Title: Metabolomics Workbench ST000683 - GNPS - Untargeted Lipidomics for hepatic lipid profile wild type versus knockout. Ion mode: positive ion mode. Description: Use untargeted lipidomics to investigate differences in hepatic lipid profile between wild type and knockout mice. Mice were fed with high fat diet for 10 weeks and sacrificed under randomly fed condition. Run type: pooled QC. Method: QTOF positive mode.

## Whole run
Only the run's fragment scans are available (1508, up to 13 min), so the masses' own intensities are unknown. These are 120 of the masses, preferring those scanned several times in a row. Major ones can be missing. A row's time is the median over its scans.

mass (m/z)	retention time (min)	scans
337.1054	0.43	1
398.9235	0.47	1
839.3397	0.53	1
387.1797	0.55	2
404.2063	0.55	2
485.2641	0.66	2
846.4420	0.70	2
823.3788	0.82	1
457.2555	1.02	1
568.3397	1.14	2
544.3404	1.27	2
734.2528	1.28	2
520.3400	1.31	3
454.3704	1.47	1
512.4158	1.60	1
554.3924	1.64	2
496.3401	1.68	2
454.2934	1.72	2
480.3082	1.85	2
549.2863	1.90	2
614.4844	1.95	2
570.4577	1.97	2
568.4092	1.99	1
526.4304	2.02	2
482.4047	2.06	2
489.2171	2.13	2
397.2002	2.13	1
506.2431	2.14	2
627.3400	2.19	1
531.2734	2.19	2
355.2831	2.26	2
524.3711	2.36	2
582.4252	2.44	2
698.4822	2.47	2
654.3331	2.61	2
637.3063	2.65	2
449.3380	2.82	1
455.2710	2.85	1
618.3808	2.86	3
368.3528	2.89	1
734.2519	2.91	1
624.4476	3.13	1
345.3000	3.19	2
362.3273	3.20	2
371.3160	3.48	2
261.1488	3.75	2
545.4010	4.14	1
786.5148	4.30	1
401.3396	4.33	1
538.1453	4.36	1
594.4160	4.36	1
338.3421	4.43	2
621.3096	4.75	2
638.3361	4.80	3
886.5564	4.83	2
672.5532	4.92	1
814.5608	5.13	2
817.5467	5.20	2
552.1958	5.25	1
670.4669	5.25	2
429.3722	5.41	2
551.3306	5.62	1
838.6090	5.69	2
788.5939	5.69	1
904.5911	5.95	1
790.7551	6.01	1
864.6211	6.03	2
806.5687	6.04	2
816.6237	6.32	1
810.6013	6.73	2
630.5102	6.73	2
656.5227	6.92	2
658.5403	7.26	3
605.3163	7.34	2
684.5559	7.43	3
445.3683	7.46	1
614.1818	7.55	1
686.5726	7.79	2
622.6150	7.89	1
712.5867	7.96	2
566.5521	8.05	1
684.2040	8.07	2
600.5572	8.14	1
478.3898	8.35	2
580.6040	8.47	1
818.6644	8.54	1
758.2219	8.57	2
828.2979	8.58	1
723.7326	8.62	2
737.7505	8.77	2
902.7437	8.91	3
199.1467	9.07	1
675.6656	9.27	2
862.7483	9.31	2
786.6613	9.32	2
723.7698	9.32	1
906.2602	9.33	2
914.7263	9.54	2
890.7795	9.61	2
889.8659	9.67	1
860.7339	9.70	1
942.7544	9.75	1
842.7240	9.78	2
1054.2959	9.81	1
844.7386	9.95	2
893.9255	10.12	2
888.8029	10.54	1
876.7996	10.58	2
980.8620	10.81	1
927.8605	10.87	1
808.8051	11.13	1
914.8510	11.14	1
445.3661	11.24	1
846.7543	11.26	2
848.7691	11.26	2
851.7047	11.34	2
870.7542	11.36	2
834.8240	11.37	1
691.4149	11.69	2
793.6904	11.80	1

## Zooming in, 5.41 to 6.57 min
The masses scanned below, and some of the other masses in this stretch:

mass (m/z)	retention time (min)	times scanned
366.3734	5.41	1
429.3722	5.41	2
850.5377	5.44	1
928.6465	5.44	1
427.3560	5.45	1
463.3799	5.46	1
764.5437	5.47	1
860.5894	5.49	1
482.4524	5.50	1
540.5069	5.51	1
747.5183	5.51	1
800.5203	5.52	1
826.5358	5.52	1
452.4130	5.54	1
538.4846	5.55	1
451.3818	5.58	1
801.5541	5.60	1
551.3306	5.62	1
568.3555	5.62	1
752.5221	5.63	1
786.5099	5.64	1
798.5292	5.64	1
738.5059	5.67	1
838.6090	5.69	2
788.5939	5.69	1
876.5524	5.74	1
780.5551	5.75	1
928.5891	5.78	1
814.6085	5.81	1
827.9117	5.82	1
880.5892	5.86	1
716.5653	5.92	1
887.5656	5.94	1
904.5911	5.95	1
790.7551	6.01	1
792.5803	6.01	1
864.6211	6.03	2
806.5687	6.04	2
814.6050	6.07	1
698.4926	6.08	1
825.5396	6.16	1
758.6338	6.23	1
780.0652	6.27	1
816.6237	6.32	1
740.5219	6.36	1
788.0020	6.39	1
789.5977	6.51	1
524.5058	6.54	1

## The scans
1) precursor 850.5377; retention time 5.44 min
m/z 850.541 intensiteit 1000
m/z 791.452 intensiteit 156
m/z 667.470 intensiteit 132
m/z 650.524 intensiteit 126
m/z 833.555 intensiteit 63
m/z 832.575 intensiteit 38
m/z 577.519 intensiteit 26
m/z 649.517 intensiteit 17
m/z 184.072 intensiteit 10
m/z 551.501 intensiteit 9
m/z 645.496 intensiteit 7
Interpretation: Best ion formula, uncertain: C48H78NNaO8P+.

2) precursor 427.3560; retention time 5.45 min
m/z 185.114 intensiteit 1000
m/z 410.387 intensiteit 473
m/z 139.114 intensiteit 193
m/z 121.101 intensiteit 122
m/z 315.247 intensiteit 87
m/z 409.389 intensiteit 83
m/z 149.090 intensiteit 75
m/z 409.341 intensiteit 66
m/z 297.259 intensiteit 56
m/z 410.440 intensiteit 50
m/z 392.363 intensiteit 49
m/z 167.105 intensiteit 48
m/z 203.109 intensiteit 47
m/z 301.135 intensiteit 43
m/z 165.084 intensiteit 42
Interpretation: Best ion formula, uncertain: C29H47O2+. Some main peaks are unassigned, so the spectrum may be mixed.

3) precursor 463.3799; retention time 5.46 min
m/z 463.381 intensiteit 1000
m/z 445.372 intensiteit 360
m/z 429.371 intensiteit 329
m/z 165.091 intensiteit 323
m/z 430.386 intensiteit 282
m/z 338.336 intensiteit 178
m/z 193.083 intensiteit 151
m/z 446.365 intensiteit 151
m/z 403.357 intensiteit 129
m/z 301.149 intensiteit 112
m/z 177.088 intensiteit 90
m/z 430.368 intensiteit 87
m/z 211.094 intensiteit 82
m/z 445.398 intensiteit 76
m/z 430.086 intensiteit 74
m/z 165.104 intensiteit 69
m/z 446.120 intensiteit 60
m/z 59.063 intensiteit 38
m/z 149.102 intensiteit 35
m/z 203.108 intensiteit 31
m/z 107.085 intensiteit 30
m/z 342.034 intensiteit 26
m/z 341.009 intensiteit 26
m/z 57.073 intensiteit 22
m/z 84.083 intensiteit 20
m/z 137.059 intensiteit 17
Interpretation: Best ion formula, uncertain: C29H51O4+.

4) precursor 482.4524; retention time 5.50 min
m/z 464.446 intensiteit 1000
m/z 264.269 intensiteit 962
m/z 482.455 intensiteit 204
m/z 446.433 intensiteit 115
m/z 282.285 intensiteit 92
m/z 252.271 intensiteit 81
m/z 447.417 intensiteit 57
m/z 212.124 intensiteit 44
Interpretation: A weak lead: Cer 30:1;O2, C30H59NO3, [M+H]+.
Peaks: 264.269 C18H34N+; 446.433 C30H56NO+ loss of 2 H2O; 447.417 C30H55O2+ loss of H2O + NH3; 464.446 C30H58NO2+ loss of H2O; 482.455 C30H60NO3+ (precursor)

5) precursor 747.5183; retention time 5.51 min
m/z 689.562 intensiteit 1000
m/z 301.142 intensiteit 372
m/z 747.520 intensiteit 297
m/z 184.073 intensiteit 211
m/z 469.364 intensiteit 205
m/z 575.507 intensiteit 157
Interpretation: Best ion formula, uncertain: C40H76O10P+. Another ion of the same compound would help confirm this.

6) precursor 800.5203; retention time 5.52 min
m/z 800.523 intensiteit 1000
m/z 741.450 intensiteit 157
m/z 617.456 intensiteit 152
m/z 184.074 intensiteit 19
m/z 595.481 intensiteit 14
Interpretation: Likely formula C44H76NO8P ([M+Na]+, ion C44H76NNaO8P+). Class: Glycerophospholipids.
Peaks: 595.481 C34H69NaO4P+; 741.450 C41H67NaO8P+ loss of C3H9N; 800.523 C44H76NNaO8P+ (precursor)

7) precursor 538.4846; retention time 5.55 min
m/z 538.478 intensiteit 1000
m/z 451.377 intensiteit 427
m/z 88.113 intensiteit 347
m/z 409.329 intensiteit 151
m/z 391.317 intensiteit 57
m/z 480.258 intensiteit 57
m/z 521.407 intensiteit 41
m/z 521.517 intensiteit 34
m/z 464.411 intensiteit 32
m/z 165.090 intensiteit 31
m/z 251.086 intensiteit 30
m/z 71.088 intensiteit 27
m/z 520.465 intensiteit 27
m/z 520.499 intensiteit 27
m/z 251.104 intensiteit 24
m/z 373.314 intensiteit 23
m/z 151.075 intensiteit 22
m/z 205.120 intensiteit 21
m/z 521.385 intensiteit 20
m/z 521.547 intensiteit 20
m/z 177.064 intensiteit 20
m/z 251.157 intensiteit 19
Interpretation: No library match. Tentative formulas, best first: C33H64NO4+ 0.68. Under C33H64NO4+: fragment formulas: 464.411 C29H54NO3+, 451.377 C28H51O4+, 409.329 C25H45O4+, 165.090 C10H13O2+, 151.075 C9H11O2+, 88.113 C5H14N+.

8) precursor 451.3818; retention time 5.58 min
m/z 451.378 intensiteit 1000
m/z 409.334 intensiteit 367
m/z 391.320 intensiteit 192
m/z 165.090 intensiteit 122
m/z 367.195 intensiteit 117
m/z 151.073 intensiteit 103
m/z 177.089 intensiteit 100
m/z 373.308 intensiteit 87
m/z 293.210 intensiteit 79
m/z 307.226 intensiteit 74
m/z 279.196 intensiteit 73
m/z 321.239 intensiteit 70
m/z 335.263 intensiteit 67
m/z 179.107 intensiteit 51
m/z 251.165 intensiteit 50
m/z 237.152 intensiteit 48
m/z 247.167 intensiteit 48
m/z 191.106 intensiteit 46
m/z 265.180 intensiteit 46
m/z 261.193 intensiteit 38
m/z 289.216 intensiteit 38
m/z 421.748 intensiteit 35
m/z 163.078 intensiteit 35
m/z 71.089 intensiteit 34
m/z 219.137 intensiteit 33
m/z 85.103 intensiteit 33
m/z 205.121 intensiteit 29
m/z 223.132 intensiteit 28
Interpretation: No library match. No formula scored well. Mass differences fit C3H6 to 409.334.

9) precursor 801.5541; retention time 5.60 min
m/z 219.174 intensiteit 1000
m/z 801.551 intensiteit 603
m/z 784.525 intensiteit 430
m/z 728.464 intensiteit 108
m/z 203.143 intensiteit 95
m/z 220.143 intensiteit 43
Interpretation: Tentatively Irganox 3114, CC(C)(C)c1cc(Cn2c(=O)n(Cc3cc(C(C)(C)C)c(O)c(C(C)(C)C)c3)c(=O)n(Cc3cc(C(C)(C)C)c(O)c(C(C)(C)C)c3)c2=O)cc(C(C)(C)C)c1O (C48H69N3O6, [M+NH4]+). Class: Benzene and substituted derivatives.
Ranked candidates for C48H69N3O6 [M+NH4]+: Irganox 3114, CC(C)(C)c1cc(Cn2c(=O)n(Cc3cc(C(C)(C)C)c(O)c(C(C)(C)C)c3)c(=O)n(Cc3cc(C(C)(C)C)c(O)c(C(C)(C)C)c3)c2=O)cc(C(C)(C)C)c1O 66%; other 34%
Peaks: 203.143 C14H19O+; 219.174 C15H23O+; 728.464 C44H62N3O6+ loss of C4H11N; 784.525 C48H70N3O6+ loss of NH3; 801.551 C48H73N4O6+ (precursor)

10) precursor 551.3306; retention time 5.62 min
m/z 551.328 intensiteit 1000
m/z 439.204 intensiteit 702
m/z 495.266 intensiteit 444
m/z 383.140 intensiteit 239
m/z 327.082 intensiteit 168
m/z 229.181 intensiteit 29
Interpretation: Tentatively bis(2,4-ditert-butylphenyl) phenyl phosphate, CC(C)(C)c1ccc(OP(=O)(Oc2ccccc2)Oc2ccc(C(C)(C)C)cc2C(C)(C)C)c(C(C)(C)C)c1 (C34H47O4P, [M+H]+). Class: Organic phosphoric acids and derivatives.
Ranked candidates for C34H47O4P [M+H]+: bis(2,4-ditert-butylphenyl) phenyl phosphate, CC(C)(C)c1ccc(OP(=O)(Oc2ccccc2)Oc2ccc(C(C)(C)C)cc2C(C)(C)C)c(C(C)(C)C)c1 55%; other 45%
Peaks: 383.140 C22H24O4P+; 439.204 C26H32O4P+; 495.266 C30H40O4P+ loss of C4H8; 551.328 C34H48O4P+ (precursor)

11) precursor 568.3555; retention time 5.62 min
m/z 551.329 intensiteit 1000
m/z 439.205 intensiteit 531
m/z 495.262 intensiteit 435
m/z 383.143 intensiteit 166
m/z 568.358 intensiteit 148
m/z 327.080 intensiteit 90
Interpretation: Elutes with scan 10, and the two masses fit one molecule, C34H47O4P, as [M+H]+ there and [M+NH4]+ here. That would make the ion C34H51NO4P+.
Ranked candidates for C34H47O4P [M+NH4]+: bis(2,4-ditert-butylphenyl) phenyl phosphate, CC(C)(C)c1ccc(OP(=O)(Oc2ccccc2)Oc2ccc(C(C)(C)C)cc2C(C)(C)C)c(C(C)(C)C)c1 22%; CC(C)(C)c1ccc(OP(=O)(Oc2ccc(C(C)(C)C)cc2)Oc2ccc(C(C)(C)C)cc2C(C)(C)C)cc1 (in silico) 12%; other 66%
Peaks: 327.080 C18H16O4P+; 383.143 C22H24O4P+; 439.205 C26H32O4P+; 551.329 C34H48O4P+ loss of NH3; 568.358 C34H51NO4P+ (precursor)

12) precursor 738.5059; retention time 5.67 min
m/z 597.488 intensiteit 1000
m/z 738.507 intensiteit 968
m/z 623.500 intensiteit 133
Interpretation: Likely formula C41H72NO8P ([M+H]+, ion C41H73NO8P+). Class: Glycerophospholipids.
Peaks: 597.488 C39H65O4+; 623.500 C37H70NO4P+•; 738.507 C41H73NO8P+ (precursor)

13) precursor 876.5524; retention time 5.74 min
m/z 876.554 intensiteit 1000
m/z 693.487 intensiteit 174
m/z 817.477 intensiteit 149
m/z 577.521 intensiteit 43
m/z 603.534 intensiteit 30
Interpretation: Likely formula C50H80NO8P ([M+Na]+, ion C50H80NNaO8P+). Class: Glycerophospholipids.
Peaks: 577.521 C37H69O4+; 817.477 C47H71NaO8P+ loss of C3H9N; 876.554 C50H80NNaO8P+ (precursor)

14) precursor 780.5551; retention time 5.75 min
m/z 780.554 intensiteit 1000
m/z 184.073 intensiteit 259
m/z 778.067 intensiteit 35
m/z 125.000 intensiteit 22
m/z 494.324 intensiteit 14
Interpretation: PC 36:5, C44H78NO8P, [M+H]+; phosphatidylcholine by its class-specific fragments.
Peaks: 125.000 C2H6O4P+; 184.073 C5H15NO4P+; 494.324 C24H49NO7P+; 780.554 C44H79NO8P+ (precursor)

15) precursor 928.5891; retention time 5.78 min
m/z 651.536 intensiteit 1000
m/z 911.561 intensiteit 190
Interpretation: A weak lead: PI 40:6, C49H83O13P, [M+NH4]+.
Peaks: 911.561 C49H84O13P+ loss of NH3

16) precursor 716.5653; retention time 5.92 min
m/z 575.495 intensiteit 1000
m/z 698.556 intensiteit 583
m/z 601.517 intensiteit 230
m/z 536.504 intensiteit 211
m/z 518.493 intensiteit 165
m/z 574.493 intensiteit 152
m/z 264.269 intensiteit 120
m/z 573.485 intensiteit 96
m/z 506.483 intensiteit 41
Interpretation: Composition C40H78NO9+; not identified further. Class: Sphingolipids.
Peaks: 264.269 C18H34N+; 518.493 C34H64NO2+; 536.504 C34H66NO3+; 573.485 C37H65O4+; 574.493 C37H66O4+•; 601.517 C39H69O4+; 698.556 C40H76NO8+ loss of H2O

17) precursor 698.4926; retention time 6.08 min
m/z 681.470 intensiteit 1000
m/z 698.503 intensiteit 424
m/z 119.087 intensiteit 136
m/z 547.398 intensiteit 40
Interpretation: Best ion formula, uncertain: C42H68NO7+.
Ranked candidates for C42H64O7 [M+NH4]+: CCCCCCCCCCCCCCCCCC(=O)OCC(O)C1OC(c2ccc(C)c(C)c2)OC2COC(c3ccc(C)c(C)c3)OC21 14%; other 86%
Peaks: 119.087 C9H11+; 547.398 C33H55O6+; 681.470 C42H65O7+ loss of NH3; 698.503 C42H68NO7+ (precursor)

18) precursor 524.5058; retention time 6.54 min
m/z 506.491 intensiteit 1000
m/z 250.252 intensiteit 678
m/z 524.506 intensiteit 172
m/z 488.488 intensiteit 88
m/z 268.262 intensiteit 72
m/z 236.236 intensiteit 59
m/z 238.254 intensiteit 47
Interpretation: A weak lead: Cer 33:1;O2, C33H65NO3, [M+H]+.
Peaks: 236.236 C16H30N+; 238.254 C16H32N+; 250.252 C17H32N+; 506.491 C33H64NO2+ loss of H2O; 524.506 C33H66NO3+ (precursor)

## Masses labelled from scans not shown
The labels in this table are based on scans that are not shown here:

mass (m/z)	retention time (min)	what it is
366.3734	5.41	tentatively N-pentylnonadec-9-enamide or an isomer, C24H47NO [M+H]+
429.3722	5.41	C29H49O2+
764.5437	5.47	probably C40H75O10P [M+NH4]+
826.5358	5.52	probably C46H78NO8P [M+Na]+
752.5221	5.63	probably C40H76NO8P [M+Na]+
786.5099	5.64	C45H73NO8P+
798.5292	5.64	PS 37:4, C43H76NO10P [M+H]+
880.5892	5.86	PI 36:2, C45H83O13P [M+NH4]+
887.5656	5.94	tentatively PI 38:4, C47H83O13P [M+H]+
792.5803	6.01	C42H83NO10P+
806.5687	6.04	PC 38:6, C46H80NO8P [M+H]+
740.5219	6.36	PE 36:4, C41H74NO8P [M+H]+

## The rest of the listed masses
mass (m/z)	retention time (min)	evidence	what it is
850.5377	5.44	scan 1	tentatively C48H78NNaO8P+
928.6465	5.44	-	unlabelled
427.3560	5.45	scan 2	tentatively C29H47O2+ (the spectrum may be mixed)
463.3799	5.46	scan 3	tentatively C29H51O4+
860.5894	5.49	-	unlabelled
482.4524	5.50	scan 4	tentatively Cer 30:1;O2, C30H59NO3 [M+H]+
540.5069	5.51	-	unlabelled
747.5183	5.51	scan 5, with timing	probably [M+H]+ of the molecule that gives 764.5437 (C40H75O10P)
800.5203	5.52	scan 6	probably C44H76NO8P [M+Na]+
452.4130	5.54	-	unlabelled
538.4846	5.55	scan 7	unlabelled
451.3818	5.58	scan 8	unlabelled
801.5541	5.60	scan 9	tentatively Irganox 3114, C48H69N3O6 [M+NH4]+, usually a lab contaminant
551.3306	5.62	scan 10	tentatively bis(2,4-ditert-butylphenyl) phenyl phosphate, C34H47O4P [M+H]+, usually a lab contaminant
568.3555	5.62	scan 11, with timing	probably [M+NH4]+ of the molecule that gives 551.3306 (tentatively bis(2,4-ditert-butylphenyl) phenyl phosphate), usually a lab contaminant
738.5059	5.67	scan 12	probably C41H72NO8P [M+H]+
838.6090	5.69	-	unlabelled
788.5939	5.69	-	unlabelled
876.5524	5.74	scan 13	probably C50H80NO8P [M+Na]+
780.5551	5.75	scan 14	PC 36:5, C44H78NO8P [M+H]+
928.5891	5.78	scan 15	tentatively PI 40:6, C49H83O13P [M+NH4]+
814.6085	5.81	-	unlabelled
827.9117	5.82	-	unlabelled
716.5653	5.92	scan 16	C40H78NO9+
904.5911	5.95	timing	probably [M+NH4]+ of the molecule that gives 887.5656 (tentatively PI 38:4)
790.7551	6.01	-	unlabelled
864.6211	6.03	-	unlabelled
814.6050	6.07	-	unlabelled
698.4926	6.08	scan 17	tentatively C42H68NO7+
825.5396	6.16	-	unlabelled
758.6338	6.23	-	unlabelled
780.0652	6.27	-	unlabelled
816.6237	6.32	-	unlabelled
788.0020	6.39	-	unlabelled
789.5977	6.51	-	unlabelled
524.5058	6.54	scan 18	tentatively Cer 33:1;O2, C33H65NO3 [M+H]+

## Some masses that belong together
- At 5.47 min, 2 masses probably come from one molecule, C40H75O10P: 764.5437 [M+NH4]+ and 747.5183 [M+H]+.
- At 5.62 min, 2 masses probably come from one molecule, tentatively bis(2,4-ditert-butylphenyl) phenyl phosphate (C34H47O4P), usually a lab contaminant: 551.3306 [M+H]+ and 568.3555 [M+NH4]+.
- At 5.94 min, 2 masses probably come from one molecule, tentatively PI 38:4 (C47H83O13P): 887.5656 [M+H]+ and 904.5911 [M+NH4]+.